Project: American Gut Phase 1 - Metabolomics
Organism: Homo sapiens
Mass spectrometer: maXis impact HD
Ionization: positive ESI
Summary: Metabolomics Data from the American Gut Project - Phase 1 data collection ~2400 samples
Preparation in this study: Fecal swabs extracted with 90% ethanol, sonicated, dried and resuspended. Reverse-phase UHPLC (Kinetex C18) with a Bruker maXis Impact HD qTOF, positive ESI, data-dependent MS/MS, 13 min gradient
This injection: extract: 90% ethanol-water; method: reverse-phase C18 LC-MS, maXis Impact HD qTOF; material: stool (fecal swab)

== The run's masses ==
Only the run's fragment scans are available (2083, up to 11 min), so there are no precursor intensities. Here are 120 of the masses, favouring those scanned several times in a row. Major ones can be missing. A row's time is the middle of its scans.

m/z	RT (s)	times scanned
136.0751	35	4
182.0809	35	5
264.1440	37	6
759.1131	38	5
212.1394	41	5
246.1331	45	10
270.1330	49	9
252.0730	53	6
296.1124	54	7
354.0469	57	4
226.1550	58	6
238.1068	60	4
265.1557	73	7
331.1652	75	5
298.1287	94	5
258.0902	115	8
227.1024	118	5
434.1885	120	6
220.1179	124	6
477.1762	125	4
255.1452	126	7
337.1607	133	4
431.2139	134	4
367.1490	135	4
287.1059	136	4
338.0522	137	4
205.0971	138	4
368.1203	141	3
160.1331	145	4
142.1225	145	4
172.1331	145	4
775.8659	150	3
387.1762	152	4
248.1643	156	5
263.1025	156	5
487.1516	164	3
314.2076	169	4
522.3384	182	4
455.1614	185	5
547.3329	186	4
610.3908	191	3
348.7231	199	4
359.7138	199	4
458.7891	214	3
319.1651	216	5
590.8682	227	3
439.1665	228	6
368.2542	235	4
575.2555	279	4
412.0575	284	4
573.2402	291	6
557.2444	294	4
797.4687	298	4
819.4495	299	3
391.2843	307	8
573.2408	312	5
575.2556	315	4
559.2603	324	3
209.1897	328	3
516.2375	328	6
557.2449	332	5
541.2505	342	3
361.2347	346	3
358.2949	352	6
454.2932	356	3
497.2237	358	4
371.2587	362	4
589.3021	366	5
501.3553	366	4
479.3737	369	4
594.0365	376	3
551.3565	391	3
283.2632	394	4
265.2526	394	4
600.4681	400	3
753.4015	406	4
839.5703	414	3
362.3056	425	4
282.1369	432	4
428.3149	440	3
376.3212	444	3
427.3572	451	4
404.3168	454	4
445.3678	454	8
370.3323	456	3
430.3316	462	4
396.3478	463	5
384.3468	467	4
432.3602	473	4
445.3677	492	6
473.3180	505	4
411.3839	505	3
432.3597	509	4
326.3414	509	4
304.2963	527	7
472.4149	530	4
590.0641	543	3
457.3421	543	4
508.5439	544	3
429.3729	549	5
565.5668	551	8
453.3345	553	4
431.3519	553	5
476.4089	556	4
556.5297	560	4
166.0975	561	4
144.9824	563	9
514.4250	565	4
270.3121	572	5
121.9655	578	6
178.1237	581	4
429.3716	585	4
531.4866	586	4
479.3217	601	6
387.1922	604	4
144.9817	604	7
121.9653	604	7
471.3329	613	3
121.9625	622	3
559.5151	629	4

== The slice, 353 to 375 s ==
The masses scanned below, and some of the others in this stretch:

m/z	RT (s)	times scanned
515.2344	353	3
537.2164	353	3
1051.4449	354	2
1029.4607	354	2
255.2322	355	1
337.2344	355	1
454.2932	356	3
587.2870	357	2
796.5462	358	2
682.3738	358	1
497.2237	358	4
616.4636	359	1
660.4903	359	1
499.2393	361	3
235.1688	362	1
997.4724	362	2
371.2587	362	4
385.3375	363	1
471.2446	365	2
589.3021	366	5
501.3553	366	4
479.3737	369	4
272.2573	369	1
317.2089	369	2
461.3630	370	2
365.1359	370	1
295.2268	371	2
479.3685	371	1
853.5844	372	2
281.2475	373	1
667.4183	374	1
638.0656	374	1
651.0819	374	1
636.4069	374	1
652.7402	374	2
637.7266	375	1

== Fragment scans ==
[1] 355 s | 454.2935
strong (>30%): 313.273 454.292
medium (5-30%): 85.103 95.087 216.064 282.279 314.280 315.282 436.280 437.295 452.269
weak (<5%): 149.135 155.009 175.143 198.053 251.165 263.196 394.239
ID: Lipid: LPE 16:0 (C21H44NO7P, [M+H]+).
Fragment ions:
m/z 454.292 C21H45NO7P+ (precursor)
m/z 436.280 C21H43NO6P+
m/z 313.273 C19H37O3+
m/z 282.279 C18H36NO+
m/z 216.064 C5H15NO6P+

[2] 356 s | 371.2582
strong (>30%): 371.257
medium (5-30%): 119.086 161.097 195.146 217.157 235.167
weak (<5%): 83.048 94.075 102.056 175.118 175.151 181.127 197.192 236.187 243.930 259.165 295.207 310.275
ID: Best ion formula, uncertain: C24H35O3+.

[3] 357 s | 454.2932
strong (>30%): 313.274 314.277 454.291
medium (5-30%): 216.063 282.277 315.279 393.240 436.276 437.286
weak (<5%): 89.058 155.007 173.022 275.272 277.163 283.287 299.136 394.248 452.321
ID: lysophosphatidylethanolamine; LPE 16:0; C21H44NO7P; [M+H]+.
Fragment ions:
m/z 454.291 C21H45NO7P+ (precursor)
m/z 393.240 C19H38O6P+
m/z 313.274 C19H37O3+
m/z 216.063 C5H15NO6P+

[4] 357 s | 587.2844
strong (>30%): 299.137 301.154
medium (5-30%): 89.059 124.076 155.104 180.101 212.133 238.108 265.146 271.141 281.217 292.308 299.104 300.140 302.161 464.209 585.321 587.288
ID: C33H39N4O6+; most likely C33H38N4O6 as [M+H]+. No structure assigned. Class: Tetrapyrroles and derivatives. This scan alone may not settle the call.
Fragment ions:
m/z 587.288 C33H39N4O6+ (precursor)
m/z 464.209 C30H28N2O3+•
m/z 302.161 C17H22N2O3+•
m/z 301.154 C17H21N2O3+
m/z 299.137 C14H21NO6+•
m/z 299.104 C19H13N3O+•
m/z 180.101 C10H14NO2+
m/z 124.076 C7H10NO+

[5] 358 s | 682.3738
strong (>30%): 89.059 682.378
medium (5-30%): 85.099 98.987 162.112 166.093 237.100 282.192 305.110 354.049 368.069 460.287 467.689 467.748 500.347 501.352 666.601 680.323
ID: Fragments with one fitting formula: 162.112 C7H16NO3+, 89.059 C4H9O2+. No confident formula. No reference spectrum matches.

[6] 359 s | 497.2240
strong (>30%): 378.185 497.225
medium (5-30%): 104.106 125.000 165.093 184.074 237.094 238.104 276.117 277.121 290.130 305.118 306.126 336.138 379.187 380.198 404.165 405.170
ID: Fragments with one fitting formula: 104.106 C5H14NO+. No confident formula. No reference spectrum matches.

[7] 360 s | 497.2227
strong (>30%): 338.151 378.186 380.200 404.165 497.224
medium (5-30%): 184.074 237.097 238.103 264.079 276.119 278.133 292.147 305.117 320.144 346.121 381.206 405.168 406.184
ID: Best ion formula, uncertain: C31H30FN2O3+. Class: Pyrroles.
Fragment ions:
m/z 497.224 C31H30FN2O3+ (precursor)
m/z 406.184 C28H23FN2+•
m/z 381.206 C27H27NO+•
m/z 346.121 C25H16NO+
m/z 320.144 C21H19FNO+
m/z 305.117 C20H17O3+
m/z 292.147 C17H21FO3+•
m/z 278.133 C19H17FN+
m/z 276.119 C19H15FN+
m/z 238.103 C16H13FN+

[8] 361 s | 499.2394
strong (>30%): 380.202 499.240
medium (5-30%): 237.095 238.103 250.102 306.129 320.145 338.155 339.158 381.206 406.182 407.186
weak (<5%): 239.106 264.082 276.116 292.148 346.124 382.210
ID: [M+H]+ of C31H31FN2O3, probably CC(C)c1c(C(=O)Nc2ccccc2)c(-c2ccccc2)c(-c2ccc(F)cc2)n1CCCCC(=O)O. Class: Pyrroles.
Candidates for C31H31FN2O3 [M+H]+, with the chance of each:
CC(C)c1c(C(=O)Nc2ccccc2)c(-c2ccccc2)c(-c2ccc(F)cc2)n1CCCCC(=O)O, p=73%
something else, p=27%
Fragment ions:
m/z 499.240 C31H32FN2O3+ (precursor)
m/z 406.182 C25H25FNO3+
m/z 380.202 C24H27FNO2+
m/z 346.124 C22H17FNO2+
m/z 338.155 C21H21FNO2+
m/z 320.145 C21H19FNO+
m/z 306.129 C20H17FNO+
m/z 292.148 C20H19FN+
m/z 264.082 C17H11FNO+
m/z 250.102 C17H13FN+
m/z 238.103 C16H13FN+

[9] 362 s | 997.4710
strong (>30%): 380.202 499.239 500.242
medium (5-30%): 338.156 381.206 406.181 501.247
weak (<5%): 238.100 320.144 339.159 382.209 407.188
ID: Appears at about the same time as scan 8, and together they fit one molecule, C31H31FN2O3, as [M+H]+ there and [2M+H]+ here. That would make the ion C62H63F2N4O6+.

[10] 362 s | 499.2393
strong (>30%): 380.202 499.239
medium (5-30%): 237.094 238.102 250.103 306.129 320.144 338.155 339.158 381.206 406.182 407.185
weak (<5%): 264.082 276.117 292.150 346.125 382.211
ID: [M+H]+ of C31H31FN2O3, probably CC(C)c1c(C(=O)Nc2ccccc2)c(-c2ccccc2)c(-c2ccc(F)cc2)n1CCCCC(=O)O. Class: Pyrroles.
Candidates for C31H31FN2O3 [M+H]+, with the chance of each:
CC(C)c1c(C(=O)Nc2ccccc2)c(-c2ccccc2)c(-c2ccc(F)cc2)n1CCCCC(=O)O, p=74%
something else, p=26%
Fragment ions:
m/z 499.239 C31H32FN2O3+ (precursor)
m/z 406.182 C25H25FNO3+
m/z 380.202 C24H27FNO2+
m/z 338.155 C21H21FNO2+
m/z 320.144 C21H19FNO+
m/z 306.129 C20H17FNO+
m/z 276.117 C19H15FN+
m/z 264.082 C17H11FNO+
m/z 250.103 C17H13FN+
m/z 238.102 C16H13FN+

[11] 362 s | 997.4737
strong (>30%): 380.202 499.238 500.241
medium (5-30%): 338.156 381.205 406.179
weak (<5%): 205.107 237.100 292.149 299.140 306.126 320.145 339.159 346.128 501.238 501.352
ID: Comes out with scan 8, and the two masses fit one molecule, C31H31FN2O3, as [M+H]+ there and [2M+H]+ here. So this ion is probably C62H63F2N4O6+.
Fragment ions:
m/z 338.156 C18H22F2NO3+

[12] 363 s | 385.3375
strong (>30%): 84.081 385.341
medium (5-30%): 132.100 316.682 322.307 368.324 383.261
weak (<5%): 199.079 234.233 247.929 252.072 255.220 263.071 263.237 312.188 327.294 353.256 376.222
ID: Fragments with one fitting formula: 84.081 C5H10N+. No confident formula. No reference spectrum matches.

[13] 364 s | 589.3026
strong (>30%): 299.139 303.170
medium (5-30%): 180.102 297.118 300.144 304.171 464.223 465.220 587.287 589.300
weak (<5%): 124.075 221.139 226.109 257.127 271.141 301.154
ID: Tentatively C=CC1=C(C)C(Cc2[nH]c(Cc3[nH]c(C=C4NC(=O)C(C)=C4CC)c(C)c3CCC(=O)O)c(CCC(=O)O)c2C)NC1=O or a related isomer (C33H40N4O6, [M+H]+). Class: Tetrapyrroles and derivatives.
Fragment ions:
m/z 589.300 C33H41N4O6+ (precursor)
m/z 303.170 C17H23N2O3+
m/z 301.154 C17H21N2O3+
m/z 299.139 C17H19N2O3+
m/z 297.118 C12H17N4O5+
m/z 180.102 C10H14NO2+

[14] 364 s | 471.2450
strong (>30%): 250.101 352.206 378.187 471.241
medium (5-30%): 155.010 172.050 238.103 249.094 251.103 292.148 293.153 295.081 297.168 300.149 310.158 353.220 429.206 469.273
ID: Tentatively CC(O)CCn1c(-c2ccc(F)cc2)c(-c2ccccc2)c(C(=O)Nc2ccccc2)c1C(C)C (C30H31FN2O2, [M+H]+). Class: Pyrroles.
Candidates for C30H31FN2O2 [M+H]+, with the chance of each:
CC(O)CCn1c(-c2ccc(F)cc2)c(-c2ccccc2)c(C(=O)Nc2ccccc2)c1C(C)C, p=55%
something else, p=45%
Fragment ions:
m/z 471.241 C30H32FN2O2+ (precursor)
m/z 292.148 C20H19FN+
m/z 250.101 C17H13FN+
m/z 249.094 C17H12FN+•
m/z 238.103 C16H13FN+

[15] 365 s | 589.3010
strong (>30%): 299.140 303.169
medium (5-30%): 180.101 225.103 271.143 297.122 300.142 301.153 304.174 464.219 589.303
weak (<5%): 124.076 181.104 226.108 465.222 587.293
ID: Tentatively C=CC1=C(C)C(Cc2[nH]c(Cc3[nH]c(C=C4NC(=O)C(C)=C4CC)c(C)c3CCC(=O)O)c(CCC(=O)O)c2C)NC1=O or a related isomer (C33H40N4O6, [M+H]+). Class: Tetrapyrroles and derivatives.
Fragment ions:
m/z 589.303 C33H41N4O6+ (precursor)
m/z 303.169 C17H23N2O3+
m/z 301.153 C17H21N2O3+
m/z 299.140 C20H17N3+•
m/z 297.122 C17H17N2O3+
m/z 271.143 C16H19N2O2+
m/z 180.101 C10H14NO2+

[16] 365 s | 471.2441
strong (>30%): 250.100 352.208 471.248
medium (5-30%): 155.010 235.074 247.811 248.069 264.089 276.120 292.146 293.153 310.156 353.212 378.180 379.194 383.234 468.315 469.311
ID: No confident formula. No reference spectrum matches.

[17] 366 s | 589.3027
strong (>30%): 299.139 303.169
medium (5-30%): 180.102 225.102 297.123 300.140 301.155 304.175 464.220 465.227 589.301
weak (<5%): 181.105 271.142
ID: Tentatively C=CC1=C(C)C(Cc2[nH]c(Cc3[nH]c(C=C4NC(=O)C(C)=C4CC)c(C)c3CCC(=O)O)c(CCC(=O)O)c2C)NC1=O or a related isomer (C33H40N4O6, [M+H]+). Class: Tetrapyrroles and derivatives.
Fragment ions:
m/z 589.301 C33H41N4O6+ (precursor)
m/z 465.227 C28H33O6+
m/z 464.220 C31H30NO3+
m/z 303.169 C17H23N2O3+
m/z 301.155 C17H21N2O3+
m/z 299.139 C17H19N2O3+
m/z 297.123 C17H17N2O3+
m/z 225.102 C14H13N2O+
m/z 180.102 C10H14NO2+

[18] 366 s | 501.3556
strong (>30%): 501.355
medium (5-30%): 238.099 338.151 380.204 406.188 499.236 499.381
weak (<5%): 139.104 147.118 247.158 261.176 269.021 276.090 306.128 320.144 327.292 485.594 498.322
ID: Best ion formula, uncertain: C29H50NaO5+. This ion alone may not settle the call.

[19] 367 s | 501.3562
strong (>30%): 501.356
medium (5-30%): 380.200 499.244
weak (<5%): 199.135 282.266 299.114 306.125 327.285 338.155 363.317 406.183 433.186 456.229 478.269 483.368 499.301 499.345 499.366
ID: Best ion formula, uncertain: C29H50NaO5+. This ion alone may not settle the call.

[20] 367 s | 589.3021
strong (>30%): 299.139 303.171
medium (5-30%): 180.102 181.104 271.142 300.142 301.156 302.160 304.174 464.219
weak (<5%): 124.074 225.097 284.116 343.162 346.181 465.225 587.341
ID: Tentatively C=CC1=C(C)C(Cc2[nH]c(Cc3[nH]c(C=C4NC(=O)C(C)=C4CC)c(C)c3CCC(=O)O)c(CCC(=O)O)c2C)NC1=O or a related isomer (C33H40N4O6, [M+H]+). Class: Tetrapyrroles and derivatives.
Fragment ions:
m/z 464.219 C31H30NO3+
m/z 303.171 C20H21N3+•
m/z 301.156 C20H19N3+•
m/z 299.139 C17H19N2O3+
m/z 180.102 C10H14NO2+

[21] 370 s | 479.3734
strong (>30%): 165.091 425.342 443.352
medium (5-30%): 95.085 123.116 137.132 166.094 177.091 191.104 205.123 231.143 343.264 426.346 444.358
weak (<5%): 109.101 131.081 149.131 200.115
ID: C29H51O5+; most likely C29H50O5 as [M+H]+. No structure assigned. Class: Prenol lipids.
Candidates for C29H50O5 [M+H]+, with the chance of each:
Cc1c(C)c2c(c(C)c1O)CCC(C)(CCCC(C)CCCC(C)(O)CCC(O)C(C)(C)O)O2, p=29%
Cc1c(C)c2c(c(C)c1O)CCC(C)(CCCC(CO)CCCC(CO)CCCC(C)CO)O2, p=7%
CCC(O)C(O)CCC(C)(O)CCCC(C)CCCC1(C)CCc2c(C)c(O)c(C)c(C)c2O1, p=6%
something else, p=58%
Fragment ions:
m/z 443.352 C29H47O3+
m/z 425.342 C29H45O2+
m/z 177.091 C11H13O2+
m/z 165.091 C10H13O2+
m/z 137.132 C10H17+
m/z 123.116 C9H15+
m/z 109.101 C8H13+
m/z 95.085 C7H11+

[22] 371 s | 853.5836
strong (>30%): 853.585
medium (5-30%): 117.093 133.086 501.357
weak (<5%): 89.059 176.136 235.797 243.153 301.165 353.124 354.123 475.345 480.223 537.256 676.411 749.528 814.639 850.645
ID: Best ion formula, uncertain: C42H86NaO15+. This ion alone may not settle the call.

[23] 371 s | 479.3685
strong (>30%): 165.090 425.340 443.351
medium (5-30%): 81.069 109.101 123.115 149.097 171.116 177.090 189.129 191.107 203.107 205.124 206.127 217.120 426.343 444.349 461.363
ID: Fragments with one fitting formula: 171.116 C13H15+, 109.101 C8H13+, 81.069 C6H9+. No confident formula. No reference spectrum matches.

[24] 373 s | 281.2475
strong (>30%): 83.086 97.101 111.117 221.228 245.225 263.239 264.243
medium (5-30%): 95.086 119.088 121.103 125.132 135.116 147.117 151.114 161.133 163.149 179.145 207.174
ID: Composition C18H33O2+; not identified further.

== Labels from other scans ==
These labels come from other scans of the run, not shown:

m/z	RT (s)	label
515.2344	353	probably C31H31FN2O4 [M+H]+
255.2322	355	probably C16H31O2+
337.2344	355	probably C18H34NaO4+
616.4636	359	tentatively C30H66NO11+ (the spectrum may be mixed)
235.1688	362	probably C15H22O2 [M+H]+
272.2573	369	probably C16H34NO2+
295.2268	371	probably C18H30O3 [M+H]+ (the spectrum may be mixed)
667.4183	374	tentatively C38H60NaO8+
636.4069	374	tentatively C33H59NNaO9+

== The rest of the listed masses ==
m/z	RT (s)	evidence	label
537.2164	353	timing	probably [M+Na]+ of the molecule that gives 515.2344 (C31H31FN2O4)
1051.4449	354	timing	probably [2M+Na]+ of the molecule that gives 515.2344 (C31H31FN2O4)
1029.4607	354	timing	probably [2M+H]+ of the molecule that gives 515.2344 (C31H31FN2O4)
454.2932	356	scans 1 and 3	LPE 16:0, C21H44NO7P [M+H]+
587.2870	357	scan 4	probably C33H38N4O6 [M+H]+
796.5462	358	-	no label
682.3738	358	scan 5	no label
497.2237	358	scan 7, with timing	probably [M+H-H2O]+ of the molecule that gives 515.2344 (C31H31FN2O4)
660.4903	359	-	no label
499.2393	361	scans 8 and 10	likely CC(C)c1c(C(=O)Nc2ccccc2)c(-c2ccccc2)c(-c2ccc(F)cc2)n1CCCCC(=O)O, C31H31FN2O3 [M+H]+
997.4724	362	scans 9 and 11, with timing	probably [2M+H]+ of the molecule that gives 499.2393 (C31H31FN2O3)
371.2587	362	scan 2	tentatively C24H35O3+
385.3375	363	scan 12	no label
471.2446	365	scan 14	tentatively CC(O)CCn1c(-c2ccc(F)cc2)c(-c2ccccc2)c(C(=O)Nc2ccccc2)c1C(C)C, C30H31FN2O2 [M+H]+
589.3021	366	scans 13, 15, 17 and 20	tentatively C=CC1=C(C)C(Cc2[nH]c(Cc3[nH]c(C=C4NC(=O)C(C)=C4CC)c(C)c3CCC(=O)O)c(CCC(=O)O)c2C)NC1=O or an isomer, C33H40N4O6 [M+H]+
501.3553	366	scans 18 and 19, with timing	probably [M+Na]+ of the molecule that gives 479.3737 (C29H50O5)
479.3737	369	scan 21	probably C29H50O5 [M+H]+
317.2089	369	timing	probably [M+Na]+ of the molecule that gives 295.2268 (C18H30O3)
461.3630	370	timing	probably [M+H-H2O]+ of the molecule that gives 479.3737 (C29H50O5)
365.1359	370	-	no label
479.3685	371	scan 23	no label
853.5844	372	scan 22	tentatively C42H86NaO15+
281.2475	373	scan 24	probably C18H33O2+
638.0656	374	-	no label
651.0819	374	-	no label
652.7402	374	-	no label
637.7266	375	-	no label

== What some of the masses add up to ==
- At 353 s, 5 masses probably come from one molecule, C31H31FN2O4: 515.2344 [M+H]+, 537.2164 [M+Na]+, 497.2237 [M+H-H2O]+, 1029.4607 [2M+H]+ and 1051.4449 [2M+Na]+.
- At 361 s, 2 masses probably come from one molecule, likely CC(C)c1c(C(=O)Nc2ccccc2)c(-c2ccccc2)c(-c2ccc(F)cc2)n1CCCCC(=O)O (C31H31FN2O3): 499.2393 [M+H]+ and 997.4724 [2M+H]+.
- At 369 s, 3 masses probably come from one molecule, C29H50O5: 479.3737 [M+H]+, 501.3553 [M+Na]+ and 461.3630 [M+H-H2O]+.
- At 371 s, 2 masses probably come from one molecule, C18H30O3: 295.2268 [M+H]+ and 317.2089 [M+Na]+.